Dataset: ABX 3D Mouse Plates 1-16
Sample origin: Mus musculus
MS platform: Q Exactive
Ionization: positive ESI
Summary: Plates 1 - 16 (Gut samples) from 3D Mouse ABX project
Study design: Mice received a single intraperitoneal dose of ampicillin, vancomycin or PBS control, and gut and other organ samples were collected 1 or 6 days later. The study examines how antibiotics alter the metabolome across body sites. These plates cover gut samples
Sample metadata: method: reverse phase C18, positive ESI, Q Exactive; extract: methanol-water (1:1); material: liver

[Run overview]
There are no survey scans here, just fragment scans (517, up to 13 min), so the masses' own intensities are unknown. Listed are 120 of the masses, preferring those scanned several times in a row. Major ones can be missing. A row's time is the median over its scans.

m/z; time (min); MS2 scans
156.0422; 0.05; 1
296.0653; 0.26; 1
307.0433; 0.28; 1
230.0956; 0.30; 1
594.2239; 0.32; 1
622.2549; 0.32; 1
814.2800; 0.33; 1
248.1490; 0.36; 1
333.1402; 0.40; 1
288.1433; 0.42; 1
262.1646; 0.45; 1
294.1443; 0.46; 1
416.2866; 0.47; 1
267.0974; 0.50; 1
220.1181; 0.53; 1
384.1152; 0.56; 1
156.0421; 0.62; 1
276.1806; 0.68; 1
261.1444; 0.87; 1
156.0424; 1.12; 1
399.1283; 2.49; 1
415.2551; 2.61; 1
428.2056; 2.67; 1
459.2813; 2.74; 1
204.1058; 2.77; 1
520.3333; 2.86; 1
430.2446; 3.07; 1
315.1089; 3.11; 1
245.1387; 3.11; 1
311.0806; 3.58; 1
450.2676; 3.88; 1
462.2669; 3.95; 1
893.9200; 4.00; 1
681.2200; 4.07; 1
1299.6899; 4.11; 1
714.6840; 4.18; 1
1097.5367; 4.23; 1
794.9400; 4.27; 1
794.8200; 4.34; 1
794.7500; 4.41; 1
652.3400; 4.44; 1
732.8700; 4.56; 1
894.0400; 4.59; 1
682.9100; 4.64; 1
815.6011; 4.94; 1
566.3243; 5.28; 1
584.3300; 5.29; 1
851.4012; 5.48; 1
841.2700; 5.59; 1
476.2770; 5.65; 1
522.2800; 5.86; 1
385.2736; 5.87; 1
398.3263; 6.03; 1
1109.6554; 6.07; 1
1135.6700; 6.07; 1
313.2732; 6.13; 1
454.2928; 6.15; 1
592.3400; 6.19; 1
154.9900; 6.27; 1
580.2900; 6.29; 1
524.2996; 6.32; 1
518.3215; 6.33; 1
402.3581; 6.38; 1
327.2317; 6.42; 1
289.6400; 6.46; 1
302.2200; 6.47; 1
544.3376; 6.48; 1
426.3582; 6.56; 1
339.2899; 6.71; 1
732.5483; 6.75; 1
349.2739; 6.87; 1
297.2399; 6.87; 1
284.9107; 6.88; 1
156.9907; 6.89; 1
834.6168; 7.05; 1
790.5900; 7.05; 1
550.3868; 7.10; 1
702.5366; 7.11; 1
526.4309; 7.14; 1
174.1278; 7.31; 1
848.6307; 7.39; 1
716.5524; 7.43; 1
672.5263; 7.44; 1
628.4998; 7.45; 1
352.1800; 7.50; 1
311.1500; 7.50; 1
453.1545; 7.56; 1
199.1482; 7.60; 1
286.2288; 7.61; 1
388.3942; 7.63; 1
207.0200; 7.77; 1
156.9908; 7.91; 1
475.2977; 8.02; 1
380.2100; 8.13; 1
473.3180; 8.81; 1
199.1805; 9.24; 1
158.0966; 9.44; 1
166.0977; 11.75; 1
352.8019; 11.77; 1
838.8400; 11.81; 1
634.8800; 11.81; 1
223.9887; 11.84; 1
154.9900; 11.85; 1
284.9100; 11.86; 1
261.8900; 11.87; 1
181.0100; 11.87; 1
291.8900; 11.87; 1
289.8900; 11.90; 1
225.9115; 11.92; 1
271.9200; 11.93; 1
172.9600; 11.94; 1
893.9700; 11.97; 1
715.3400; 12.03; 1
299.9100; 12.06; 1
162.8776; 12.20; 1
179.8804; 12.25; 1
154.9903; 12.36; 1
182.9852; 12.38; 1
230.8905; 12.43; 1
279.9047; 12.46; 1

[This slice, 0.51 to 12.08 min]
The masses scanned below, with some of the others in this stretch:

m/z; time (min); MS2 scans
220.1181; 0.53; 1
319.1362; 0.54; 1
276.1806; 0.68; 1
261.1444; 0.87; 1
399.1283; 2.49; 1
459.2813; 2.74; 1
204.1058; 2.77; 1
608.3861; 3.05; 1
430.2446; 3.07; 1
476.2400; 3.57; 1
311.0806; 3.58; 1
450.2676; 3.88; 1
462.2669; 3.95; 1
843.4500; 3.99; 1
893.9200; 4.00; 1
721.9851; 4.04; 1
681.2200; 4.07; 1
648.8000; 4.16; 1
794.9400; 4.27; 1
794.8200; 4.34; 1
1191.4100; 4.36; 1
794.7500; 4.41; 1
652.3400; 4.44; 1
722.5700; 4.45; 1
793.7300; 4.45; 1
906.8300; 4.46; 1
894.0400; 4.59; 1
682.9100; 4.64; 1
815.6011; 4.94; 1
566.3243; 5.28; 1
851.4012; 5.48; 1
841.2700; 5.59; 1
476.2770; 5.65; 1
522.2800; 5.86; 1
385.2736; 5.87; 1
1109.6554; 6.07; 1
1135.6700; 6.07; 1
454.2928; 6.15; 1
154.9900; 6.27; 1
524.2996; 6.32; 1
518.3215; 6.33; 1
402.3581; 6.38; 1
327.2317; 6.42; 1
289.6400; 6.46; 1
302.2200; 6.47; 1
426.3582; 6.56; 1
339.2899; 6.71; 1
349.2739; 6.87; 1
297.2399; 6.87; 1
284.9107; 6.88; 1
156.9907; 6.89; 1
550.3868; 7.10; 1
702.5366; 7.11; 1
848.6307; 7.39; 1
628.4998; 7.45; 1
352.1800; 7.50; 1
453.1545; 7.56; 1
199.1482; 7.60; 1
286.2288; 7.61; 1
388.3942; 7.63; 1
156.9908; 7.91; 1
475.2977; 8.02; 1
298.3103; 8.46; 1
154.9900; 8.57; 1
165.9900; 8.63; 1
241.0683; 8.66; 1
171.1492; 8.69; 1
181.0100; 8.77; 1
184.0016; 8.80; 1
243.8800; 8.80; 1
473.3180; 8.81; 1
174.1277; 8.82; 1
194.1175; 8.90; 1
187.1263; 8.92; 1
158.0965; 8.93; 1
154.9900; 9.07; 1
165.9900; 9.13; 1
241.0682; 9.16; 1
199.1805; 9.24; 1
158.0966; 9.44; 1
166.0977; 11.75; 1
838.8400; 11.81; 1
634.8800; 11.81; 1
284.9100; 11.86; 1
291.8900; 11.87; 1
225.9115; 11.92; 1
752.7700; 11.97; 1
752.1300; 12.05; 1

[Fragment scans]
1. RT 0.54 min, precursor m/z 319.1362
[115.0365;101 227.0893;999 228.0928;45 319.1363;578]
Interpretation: Likely formula C12H24O8 ([M+Na]+, ion C12H24NaO8+). Estimated probability 0.93.
Fragment ions:
115.0365 C3H8NaO3+
227.0893 C9H16NaO5+ (C3H8O3 lost)
319.1363 C12H24NaO8+ (precursor)

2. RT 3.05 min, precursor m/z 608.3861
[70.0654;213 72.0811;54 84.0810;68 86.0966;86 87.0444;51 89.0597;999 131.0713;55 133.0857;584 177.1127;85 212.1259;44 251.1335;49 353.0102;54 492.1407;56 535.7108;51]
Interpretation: Ion formula C26H58NO14+; adduct and structure open. Estimated probability 0.99. Class: Organooxygen compounds.
Fragment ions:
87.0444 C4H7O2+
89.0597 C4H9O2+
131.0713 C6H11O3+
133.0857 C6H13O3+
177.1127 C8H17O4+

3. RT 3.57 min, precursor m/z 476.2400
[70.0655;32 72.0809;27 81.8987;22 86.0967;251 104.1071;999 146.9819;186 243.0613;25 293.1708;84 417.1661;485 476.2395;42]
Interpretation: Likely formula C20H40NO8P ([M+Na]+, ion C20H40NNaO8P+). Estimated probability 0.90. Class: Glycerophospholipids.
Fragment ions:
86.0967 C5H12N+
104.1071 C5H14NO+
146.9819 C2H5NaO4P+
417.1661 C17H31NaO8P+ (C3H9N lost)
476.2395 C20H40NNaO8P+ (precursor)

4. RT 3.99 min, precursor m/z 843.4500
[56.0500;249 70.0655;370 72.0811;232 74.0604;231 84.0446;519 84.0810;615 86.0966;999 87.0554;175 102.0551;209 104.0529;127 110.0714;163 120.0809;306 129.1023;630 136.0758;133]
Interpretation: Small ions: 136.0758 C8H10NO+, 129.1023 C6H13N2O+, 120.0809 C8H10N+, 110.0714 C5H8N3+, 102.0551 C4H8NO2+, 87.0554 C3H7N2O+, 86.0966 C5H12N+, 84.0810 C5H10N+, 84.0446 C4H6NO+, 74.0604 C3H8NO+, 72.0811 C4H10N+, 70.0655 C4H8N+, 56.0500 C3H6N+. Commonly read as 120.0809 (phenylalanine immonium), 110.0714 (histidine immonium), 86.0966 (leucine or isoleucine immonium), though other structures fit.

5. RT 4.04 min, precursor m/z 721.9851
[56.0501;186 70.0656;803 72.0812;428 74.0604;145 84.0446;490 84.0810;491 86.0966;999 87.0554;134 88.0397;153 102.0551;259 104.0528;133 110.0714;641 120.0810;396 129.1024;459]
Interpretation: Small ions: 129.1024 C6H13N2O+, 120.0810 C8H10N+, 110.0714 C5H8N3+, 102.0551 C4H8NO2+, 88.0397 C3H6NO2+, 87.0554 C3H7N2O+, 86.0966 C5H12N+, 84.0810 C5H10N+, 84.0446 C4H6NO+, 74.0604 C3H8NO+, 72.0812 C4H10N+, 70.0656 C4H8N+, 56.0501 C3H6N+. Commonly read as 120.0810 (phenylalanine immonium), 110.0714 (histidine immonium), 86.0966 (leucine or isoleucine immonium), though other structures fit.

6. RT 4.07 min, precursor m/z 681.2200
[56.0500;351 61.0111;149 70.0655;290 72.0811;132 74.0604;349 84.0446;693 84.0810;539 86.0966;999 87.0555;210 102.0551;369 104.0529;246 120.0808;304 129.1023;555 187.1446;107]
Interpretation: C26H42N4O13PS+ fits the precursor's mass; [M+H]+ of C26H41N4O13PS. Structure not assigned.
Fragment ions:
56.0500 C3H6N+
61.0111 C2H5S+
70.0655 C4H8N+
72.0811 C4H10N+
74.0604 C3H8NO+
84.0446 C4H6NO+
84.0810 C5H10N+
86.0966 C5H12N+
87.0555 C3H7N2O+
102.0551 C4H8NO2+
104.0529 C4H10NS+
120.0808 C8H10N+
129.1023 C6H13N2O+
187.1446 C9H19N2O2+

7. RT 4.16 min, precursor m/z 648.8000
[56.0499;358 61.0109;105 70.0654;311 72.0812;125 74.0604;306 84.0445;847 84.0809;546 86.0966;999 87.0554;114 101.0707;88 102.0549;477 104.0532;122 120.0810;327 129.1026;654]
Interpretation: Small ions: 129.1026 C6H13N2O+, 120.0810 C8H10N+, 102.0549 C4H8NO2+, 101.0707 C4H9N2O+, 87.0554 C3H7N2O+, 86.0966 C5H12N+, 84.0809 C5H10N+, 84.0445 C4H6NO+, 74.0604 C3H8NO+, 72.0812 C4H10N+, 70.0654 C4H8N+, 56.0499 C3H6N+. Commonly read as 120.0810 (phenylalanine immonium), 86.0966 (leucine or isoleucine immonium), 84.0809 (lysine or pipecolate immonium), though other structures fit.

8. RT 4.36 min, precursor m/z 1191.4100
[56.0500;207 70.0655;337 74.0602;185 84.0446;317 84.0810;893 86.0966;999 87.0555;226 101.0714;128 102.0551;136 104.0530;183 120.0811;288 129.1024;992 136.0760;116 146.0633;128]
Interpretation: Small ions: 136.0760 C8H10NO+, 129.1024 C6H13N2O+, 120.0811 C8H10N+, 102.0551 C4H8NO2+, 101.0714 C4H9N2O+, 87.0555 C3H7N2O+, 86.0966 C5H12N+, 84.0810 C5H10N+, 84.0446 C4H6NO+, 74.0602 C3H8NO+, 70.0655 C4H8N+, 56.0500 C3H6N+. Commonly read as 120.0811 (phenylalanine immonium), 86.0966 (leucine or isoleucine immonium), 84.0810 (lysine or pipecolate immonium), though other structures fit.

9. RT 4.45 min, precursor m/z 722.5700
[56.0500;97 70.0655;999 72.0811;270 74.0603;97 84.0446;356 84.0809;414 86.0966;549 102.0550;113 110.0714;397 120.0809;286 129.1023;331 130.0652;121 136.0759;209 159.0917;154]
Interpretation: Small ions: 159.0917 C10H11N2+, 136.0759 C8H10NO+, 130.0652 C9H8N+, 129.1023 C6H13N2O+, 120.0809 C8H10N+, 110.0714 C5H8N3+, 102.0550 C4H8NO2+, 86.0966 C5H12N+, 84.0809 C5H10N+, 84.0446 C4H6NO+, 74.0603 C3H8NO+, 72.0811 C4H10N+, 70.0655 C4H8N+, 56.0500 C3H6N+. Commonly read as 159.0917 (tryptophan immonium), 136.0759 (tyrosine immonium), 120.0809 (phenylalanine immonium), though other structures fit.

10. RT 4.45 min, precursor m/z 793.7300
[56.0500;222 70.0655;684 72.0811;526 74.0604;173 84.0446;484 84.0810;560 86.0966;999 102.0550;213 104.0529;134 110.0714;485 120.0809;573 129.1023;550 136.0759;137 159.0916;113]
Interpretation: Small ions: 159.0916 C10H11N2+, 136.0759 C8H10NO+, 129.1023 C6H13N2O+, 120.0809 C8H10N+, 110.0714 C5H8N3+, 102.0550 C4H8NO2+, 86.0966 C5H12N+, 84.0810 C5H10N+, 84.0446 C4H6NO+, 74.0604 C3H8NO+, 72.0811 C4H10N+, 70.0655 C4H8N+, 56.0500 C3H6N+. Commonly read as 120.0809 (phenylalanine immonium), 110.0714 (histidine immonium), 86.0966 (leucine or isoleucine immonium), though other structures fit.

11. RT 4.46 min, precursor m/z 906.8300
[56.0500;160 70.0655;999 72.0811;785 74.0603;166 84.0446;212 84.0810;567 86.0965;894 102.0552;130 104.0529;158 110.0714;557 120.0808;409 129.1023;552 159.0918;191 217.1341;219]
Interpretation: Small ions: 159.0918 C10H11N2+, 129.1023 C6H13N2O+, 120.0808 C8H10N+, 110.0714 C5H8N3+, 102.0552 C4H8NO2+, 86.0965 C5H12N+, 84.0810 C5H10N+, 84.0446 C4H6NO+, 74.0603 C3H8NO+, 72.0811 C4H10N+, 70.0655 C4H8N+, 56.0500 C3H6N+. Commonly read as 159.0918 (tryptophan immonium), 120.0808 (phenylalanine immonium), 110.0714 (histidine immonium), though other structures fit.

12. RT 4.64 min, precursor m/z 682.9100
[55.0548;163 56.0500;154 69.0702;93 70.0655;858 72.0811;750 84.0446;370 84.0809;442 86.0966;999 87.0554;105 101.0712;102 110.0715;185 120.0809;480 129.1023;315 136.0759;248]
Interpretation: Small ions: 136.0759 C8H10NO+, 129.1023 C6H13N2O+, 120.0809 C8H10N+, 110.0715 C5H8N3+, 101.0712 C4H9N2O+, 87.0554 C3H7N2O+, 86.0966 C5H12N+, 84.0809 C5H10N+, 84.0446 C4H6NO+, 72.0811 C4H10N+, 70.0655 C4H8N+, 69.0702 C5H9+, 56.0500 C3H6N+, 55.0548 C4H7+. Commonly read as 136.0759 (tyrosine immonium), 120.0809 (phenylalanine immonium), 110.0715 (histidine immonium), though other structures fit.

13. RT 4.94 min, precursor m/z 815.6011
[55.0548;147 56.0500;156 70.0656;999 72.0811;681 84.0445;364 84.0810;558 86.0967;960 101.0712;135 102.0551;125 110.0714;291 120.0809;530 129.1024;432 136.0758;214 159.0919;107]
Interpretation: Small ions: 159.0919 C10H11N2+, 136.0758 C8H10NO+, 129.1024 C6H13N2O+, 120.0809 C8H10N+, 110.0714 C5H8N3+, 102.0551 C4H8NO2+, 101.0712 C4H9N2O+, 86.0967 C5H12N+, 84.0810 C5H10N+, 84.0445 C4H6NO+, 72.0811 C4H10N+, 70.0656 C4H8N+, 56.0500 C3H6N+, 55.0548 C4H7+. Commonly read as 136.0758 (tyrosine immonium), 120.0809 (phenylalanine immonium), 110.0714 (histidine immonium), though other structures fit.

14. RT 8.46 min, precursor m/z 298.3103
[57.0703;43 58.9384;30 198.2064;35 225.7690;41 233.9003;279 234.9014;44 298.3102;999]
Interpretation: Ion formula C19H40NO+; adduct and structure open.

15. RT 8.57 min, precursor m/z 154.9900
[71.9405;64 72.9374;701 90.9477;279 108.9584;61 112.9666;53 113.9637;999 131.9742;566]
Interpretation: Likely inorganic or metal-containing ion. Estimated probability 0.80.

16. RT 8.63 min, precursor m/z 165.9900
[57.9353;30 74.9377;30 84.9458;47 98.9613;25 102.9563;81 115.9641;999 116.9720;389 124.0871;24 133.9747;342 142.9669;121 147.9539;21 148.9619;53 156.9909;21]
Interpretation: Likely inorganic or metal-containing ion. Estimated probability 0.80.

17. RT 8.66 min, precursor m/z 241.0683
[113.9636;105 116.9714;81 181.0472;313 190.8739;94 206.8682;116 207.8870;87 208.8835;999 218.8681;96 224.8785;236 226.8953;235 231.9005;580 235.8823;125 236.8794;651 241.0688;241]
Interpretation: Ion formula C9H14NaO6+; adduct and structure open. Much of the strong signal is not assigned to this ion.

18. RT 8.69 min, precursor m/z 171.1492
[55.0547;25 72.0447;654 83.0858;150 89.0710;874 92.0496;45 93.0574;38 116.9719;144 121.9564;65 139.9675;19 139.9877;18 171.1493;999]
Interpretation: Tentatively 3-Cyclohexyl-1,1-dimethylurea, CN(C)C(=O)NC1CCCCC1 (C9H18N2O, [M+H]+). Estimated probability 0.58.
Structure candidates for C9H18N2O [M+H]+, most likely first:
3-Cyclohexyl-1,1-dimethylurea, CN(C)C(=O)NC1CCCCC1 0.58
something else 0.42
Fragment ions:
72.0447 C3H6NO+ (C6H13N lost)
83.0858 C6H11+ (C3H8N2O lost)
89.0710 C3H9N2O+ (C6H10 lost)
92.0496 C6H6N+
171.1493 C9H19N2O+ (precursor)

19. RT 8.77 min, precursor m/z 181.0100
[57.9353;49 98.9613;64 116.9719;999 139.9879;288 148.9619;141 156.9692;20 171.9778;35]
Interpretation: Likely inorganic or metal-containing ion. Estimated probability 0.80.

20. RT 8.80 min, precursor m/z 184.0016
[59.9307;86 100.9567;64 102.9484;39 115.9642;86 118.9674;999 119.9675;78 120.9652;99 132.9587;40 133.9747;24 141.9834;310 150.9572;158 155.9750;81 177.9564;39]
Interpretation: Likely inorganic or metal-containing ion. Estimated probability 0.80.

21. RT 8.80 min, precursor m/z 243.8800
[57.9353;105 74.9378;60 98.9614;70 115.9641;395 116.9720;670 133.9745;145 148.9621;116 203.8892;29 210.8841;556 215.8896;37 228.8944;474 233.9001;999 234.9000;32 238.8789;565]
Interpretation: Likely inorganic or metal-containing ion. Estimated probability 0.80.

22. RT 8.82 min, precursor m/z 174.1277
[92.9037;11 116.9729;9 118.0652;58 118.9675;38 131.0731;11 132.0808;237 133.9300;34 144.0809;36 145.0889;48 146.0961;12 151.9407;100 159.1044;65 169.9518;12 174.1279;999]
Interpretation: Likely 2,2,4-Trimethyl-1,2-dihydroquinoline, CC1=CC(C)(C)Nc2ccccc21 (C12H15N, [M+H]+). Estimated probability 0.80.
Structure candidates for C12H15N [M+H]+, most likely first:
2,2,4-Trimethyl-1,2-dihydroquinoline, CC1=CC(C)(C)Nc2ccccc21 0.80
something else 0.20
Fragment ions:
118.0652 C8H8N+ (C4H8 lost)
132.0808 C9H10N+ (C3H6 lost)
144.0809 C10H10N+ (C2H6 lost)
145.0889 C10H11N+•
146.0961 C10H12N+ (C2H4 lost)
159.1044 C11H13N+•
174.1279 C12H16N+ (precursor)

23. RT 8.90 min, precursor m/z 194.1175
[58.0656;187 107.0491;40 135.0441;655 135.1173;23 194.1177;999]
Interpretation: Tentatively (4-carboxyphenyl)methyl-trimethylazanium, C[N+](C)(C)Cc1ccc(C(=O)O)cc1 (C11H16NO2, [M]+). Estimated probability 0.58.
Structure candidates for C11H16NO2 [M]+, most likely first:
(4-carboxyphenyl)methyl-trimethylazanium, C[N+](C)(C)Cc1ccc(C(=O)O)cc1 0.58
(3-carboxyphenyl)methyl-trimethylazanium, C[N+](C)(C)Cc1cccc(C(=O)O)c1 0.06
something else 0.36
Fragment ions:
58.0656 C3H8N+
107.0491 C7H7O+ (C4H9NO lost)
135.0441 C8H7O2+ (C3H9N lost)
194.1177 C11H16NO2+ (precursor)

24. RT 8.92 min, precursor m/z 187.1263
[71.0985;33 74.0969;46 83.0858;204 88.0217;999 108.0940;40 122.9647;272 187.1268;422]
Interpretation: Tentatively 3-cyclohexyl-1,1-dimethylthiourea, CN(C)C(=S)NC1CCCCC1 (C9H18N2S, [M+H]+). Estimated probability 0.62.
Structure candidates for C9H18N2S [M+H]+, most likely first:
3-cyclohexyl-1,1-dimethylthiourea, CN(C)C(=S)NC1CCCCC1 0.62
something else 0.38
Fragment ions:
74.0969 C4H12N+
83.0858 C6H11+
88.0217 C3H6NS+ (C6H13N lost)
187.1268 C9H19N2S+ (precursor)

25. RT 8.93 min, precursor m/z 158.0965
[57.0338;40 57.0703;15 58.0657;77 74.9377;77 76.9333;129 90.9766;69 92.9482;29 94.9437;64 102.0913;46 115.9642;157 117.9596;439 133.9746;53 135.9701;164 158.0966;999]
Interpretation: Likely inorganic or metal-containing ion. Estimated probability 0.80.

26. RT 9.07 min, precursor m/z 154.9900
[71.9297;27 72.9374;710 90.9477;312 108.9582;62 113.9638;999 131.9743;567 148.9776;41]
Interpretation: Likely inorganic or metal-containing ion. Estimated probability 0.80.

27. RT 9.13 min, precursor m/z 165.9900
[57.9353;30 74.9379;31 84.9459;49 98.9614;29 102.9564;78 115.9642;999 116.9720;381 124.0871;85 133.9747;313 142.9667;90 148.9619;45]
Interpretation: Likely inorganic or metal-containing ion. Estimated probability 0.80.

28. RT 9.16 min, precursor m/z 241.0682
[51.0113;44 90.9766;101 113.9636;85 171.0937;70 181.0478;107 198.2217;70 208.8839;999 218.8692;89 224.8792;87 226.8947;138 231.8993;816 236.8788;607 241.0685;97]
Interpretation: Ion formula C9H14NaO6+; adduct and structure open. Much of the strong signal is not assigned to this ion.

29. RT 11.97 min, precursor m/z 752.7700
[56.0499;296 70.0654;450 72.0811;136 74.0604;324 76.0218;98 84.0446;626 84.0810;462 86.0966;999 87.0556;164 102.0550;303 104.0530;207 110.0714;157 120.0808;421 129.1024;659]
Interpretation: Small ions: 129.1024 C6H13N2O+, 120.0808 C8H10N+, 110.0714 C5H8N3+, 102.0550 C4H8NO2+, 87.0556 C3H7N2O+, 86.0966 C5H12N+, 84.0810 C5H10N+, 84.0446 C4H6NO+, 74.0604 C3H8NO+, 72.0811 C4H10N+, 70.0654 C4H8N+, 56.0499 C3H6N+. Commonly read as 120.0808 (phenylalanine immonium), 110.0714 (histidine immonium), 86.0966 (leucine or isoleucine immonium), though other structures fit.

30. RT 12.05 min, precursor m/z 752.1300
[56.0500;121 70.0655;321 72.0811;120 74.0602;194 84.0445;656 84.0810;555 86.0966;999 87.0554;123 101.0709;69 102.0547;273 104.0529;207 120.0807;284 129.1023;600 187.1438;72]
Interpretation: Small ions: 129.1023 C6H13N2O+, 120.0807 C8H10N+, 102.0547 C4H8NO2+, 101.0709 C4H9N2O+, 87.0554 C3H7N2O+, 86.0966 C5H12N+, 84.0810 C5H10N+, 84.0445 C4H6NO+, 74.0602 C3H8NO+, 72.0811 C4H10N+, 70.0655 C4H8N+, 56.0500 C3H6N+. Commonly read as 120.0807 (phenylalanine immonium), 86.0966 (leucine or isoleucine immonium), 84.0810 (lysine or pipecolate immonium), though other structures fit.

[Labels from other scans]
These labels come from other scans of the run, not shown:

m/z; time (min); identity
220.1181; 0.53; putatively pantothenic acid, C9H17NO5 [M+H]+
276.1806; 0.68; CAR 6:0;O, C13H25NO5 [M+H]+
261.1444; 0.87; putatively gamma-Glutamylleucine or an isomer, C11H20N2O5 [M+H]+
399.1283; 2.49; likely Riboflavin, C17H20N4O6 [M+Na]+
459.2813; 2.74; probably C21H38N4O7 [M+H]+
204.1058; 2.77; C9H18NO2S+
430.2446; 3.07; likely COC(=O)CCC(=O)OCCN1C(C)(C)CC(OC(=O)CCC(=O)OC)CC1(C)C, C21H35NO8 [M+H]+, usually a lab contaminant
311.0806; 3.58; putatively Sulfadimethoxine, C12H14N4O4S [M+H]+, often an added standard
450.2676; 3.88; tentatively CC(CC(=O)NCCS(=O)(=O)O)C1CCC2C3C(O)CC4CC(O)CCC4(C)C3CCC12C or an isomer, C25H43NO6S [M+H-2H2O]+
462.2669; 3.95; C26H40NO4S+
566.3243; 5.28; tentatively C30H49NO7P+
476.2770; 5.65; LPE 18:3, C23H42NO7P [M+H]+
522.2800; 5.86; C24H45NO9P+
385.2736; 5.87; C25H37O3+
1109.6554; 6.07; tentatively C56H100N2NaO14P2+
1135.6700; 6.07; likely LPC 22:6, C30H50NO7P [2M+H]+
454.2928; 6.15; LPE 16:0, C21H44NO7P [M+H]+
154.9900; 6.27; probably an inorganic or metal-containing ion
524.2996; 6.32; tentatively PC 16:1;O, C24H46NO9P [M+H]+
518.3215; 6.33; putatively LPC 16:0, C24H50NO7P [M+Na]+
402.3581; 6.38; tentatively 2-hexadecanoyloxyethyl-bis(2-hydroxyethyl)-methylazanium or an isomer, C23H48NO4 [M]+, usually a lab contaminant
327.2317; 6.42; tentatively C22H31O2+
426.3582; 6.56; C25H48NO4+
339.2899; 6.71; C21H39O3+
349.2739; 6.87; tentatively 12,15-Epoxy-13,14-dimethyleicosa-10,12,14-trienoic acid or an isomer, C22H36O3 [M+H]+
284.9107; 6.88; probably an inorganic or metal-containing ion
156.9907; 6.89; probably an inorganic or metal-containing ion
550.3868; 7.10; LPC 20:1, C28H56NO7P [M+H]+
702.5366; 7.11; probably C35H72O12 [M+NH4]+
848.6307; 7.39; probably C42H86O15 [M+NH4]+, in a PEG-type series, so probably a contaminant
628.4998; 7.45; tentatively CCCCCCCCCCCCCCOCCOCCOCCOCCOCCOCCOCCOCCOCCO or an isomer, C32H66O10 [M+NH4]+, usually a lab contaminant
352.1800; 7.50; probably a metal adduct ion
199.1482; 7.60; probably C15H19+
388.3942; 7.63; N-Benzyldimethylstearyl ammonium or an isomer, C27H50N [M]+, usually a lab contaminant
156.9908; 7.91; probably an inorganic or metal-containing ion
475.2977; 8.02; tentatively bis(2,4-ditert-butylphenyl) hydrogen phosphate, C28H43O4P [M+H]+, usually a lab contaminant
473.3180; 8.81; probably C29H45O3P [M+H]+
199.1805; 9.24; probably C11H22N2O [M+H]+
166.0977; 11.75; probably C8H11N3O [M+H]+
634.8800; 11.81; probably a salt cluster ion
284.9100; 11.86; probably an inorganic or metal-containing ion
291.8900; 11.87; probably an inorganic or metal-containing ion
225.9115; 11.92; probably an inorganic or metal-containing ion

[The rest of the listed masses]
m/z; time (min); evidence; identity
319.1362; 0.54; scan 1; probably C12H24O8 [M+Na]+
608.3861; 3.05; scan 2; C26H58NO14+
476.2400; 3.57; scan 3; probably C20H40NO8P [M+Na]+
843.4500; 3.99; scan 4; not assigned
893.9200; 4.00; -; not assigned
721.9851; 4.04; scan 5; not assigned
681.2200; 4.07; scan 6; probably C26H41N4O13PS [M+H]+
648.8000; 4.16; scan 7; not assigned
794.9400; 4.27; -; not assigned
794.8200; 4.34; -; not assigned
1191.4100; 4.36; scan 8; not assigned
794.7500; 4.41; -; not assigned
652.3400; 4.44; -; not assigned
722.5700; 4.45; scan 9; not assigned
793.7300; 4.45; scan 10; not assigned
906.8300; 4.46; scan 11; not assigned
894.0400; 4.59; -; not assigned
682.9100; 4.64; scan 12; not assigned
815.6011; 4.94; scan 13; not assigned
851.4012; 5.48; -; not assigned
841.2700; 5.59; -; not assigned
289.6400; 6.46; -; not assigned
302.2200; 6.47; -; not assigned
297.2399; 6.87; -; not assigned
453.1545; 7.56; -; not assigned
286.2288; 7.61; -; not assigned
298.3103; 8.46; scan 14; probably C19H40NO+
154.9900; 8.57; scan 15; probably an inorganic or metal-containing ion
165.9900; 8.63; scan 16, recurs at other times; probably an inorganic or metal-containing ion (perhaps background, or a peak's tail)
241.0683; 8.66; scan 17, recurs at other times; probably C9H14NaO6+ (the spectrum may be mixed) (perhaps background, or a peak's tail)
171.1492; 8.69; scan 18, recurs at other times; tentatively 3-Cyclohexyl-1,1-dimethylurea, C9H18N2O [M+H]+ (perhaps background, or a peak's tail)
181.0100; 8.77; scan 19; probably an inorganic or metal-containing ion
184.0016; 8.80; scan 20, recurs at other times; probably an inorganic or metal-containing ion (perhaps background, or a peak's tail)
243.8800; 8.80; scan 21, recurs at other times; probably an inorganic or metal-containing ion (perhaps background, or a peak's tail)
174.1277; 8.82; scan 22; likely 2,2,4-Trimethyl-1,2-dihydroquinoline, C12H15N [M+H]+, usually a lab contaminant
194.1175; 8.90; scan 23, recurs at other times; tentatively (4-carboxyphenyl)methyl-trimethylazanium, C11H16NO2 [M]+, usually a lab contaminant (perhaps background, or a peak's tail)
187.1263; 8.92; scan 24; tentatively 3-cyclohexyl-1,1-dimethylthiourea, C9H18N2S [M+H]+
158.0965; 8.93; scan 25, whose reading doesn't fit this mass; not assigned
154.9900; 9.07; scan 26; probably an inorganic or metal-containing ion
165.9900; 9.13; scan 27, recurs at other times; probably an inorganic or metal-containing ion (perhaps background, or a peak's tail)
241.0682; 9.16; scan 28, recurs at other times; probably C9H14NaO6+ (the spectrum may be mixed) (perhaps background, or a peak's tail)
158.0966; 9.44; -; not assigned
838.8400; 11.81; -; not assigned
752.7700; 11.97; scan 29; not assigned
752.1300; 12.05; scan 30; not assigned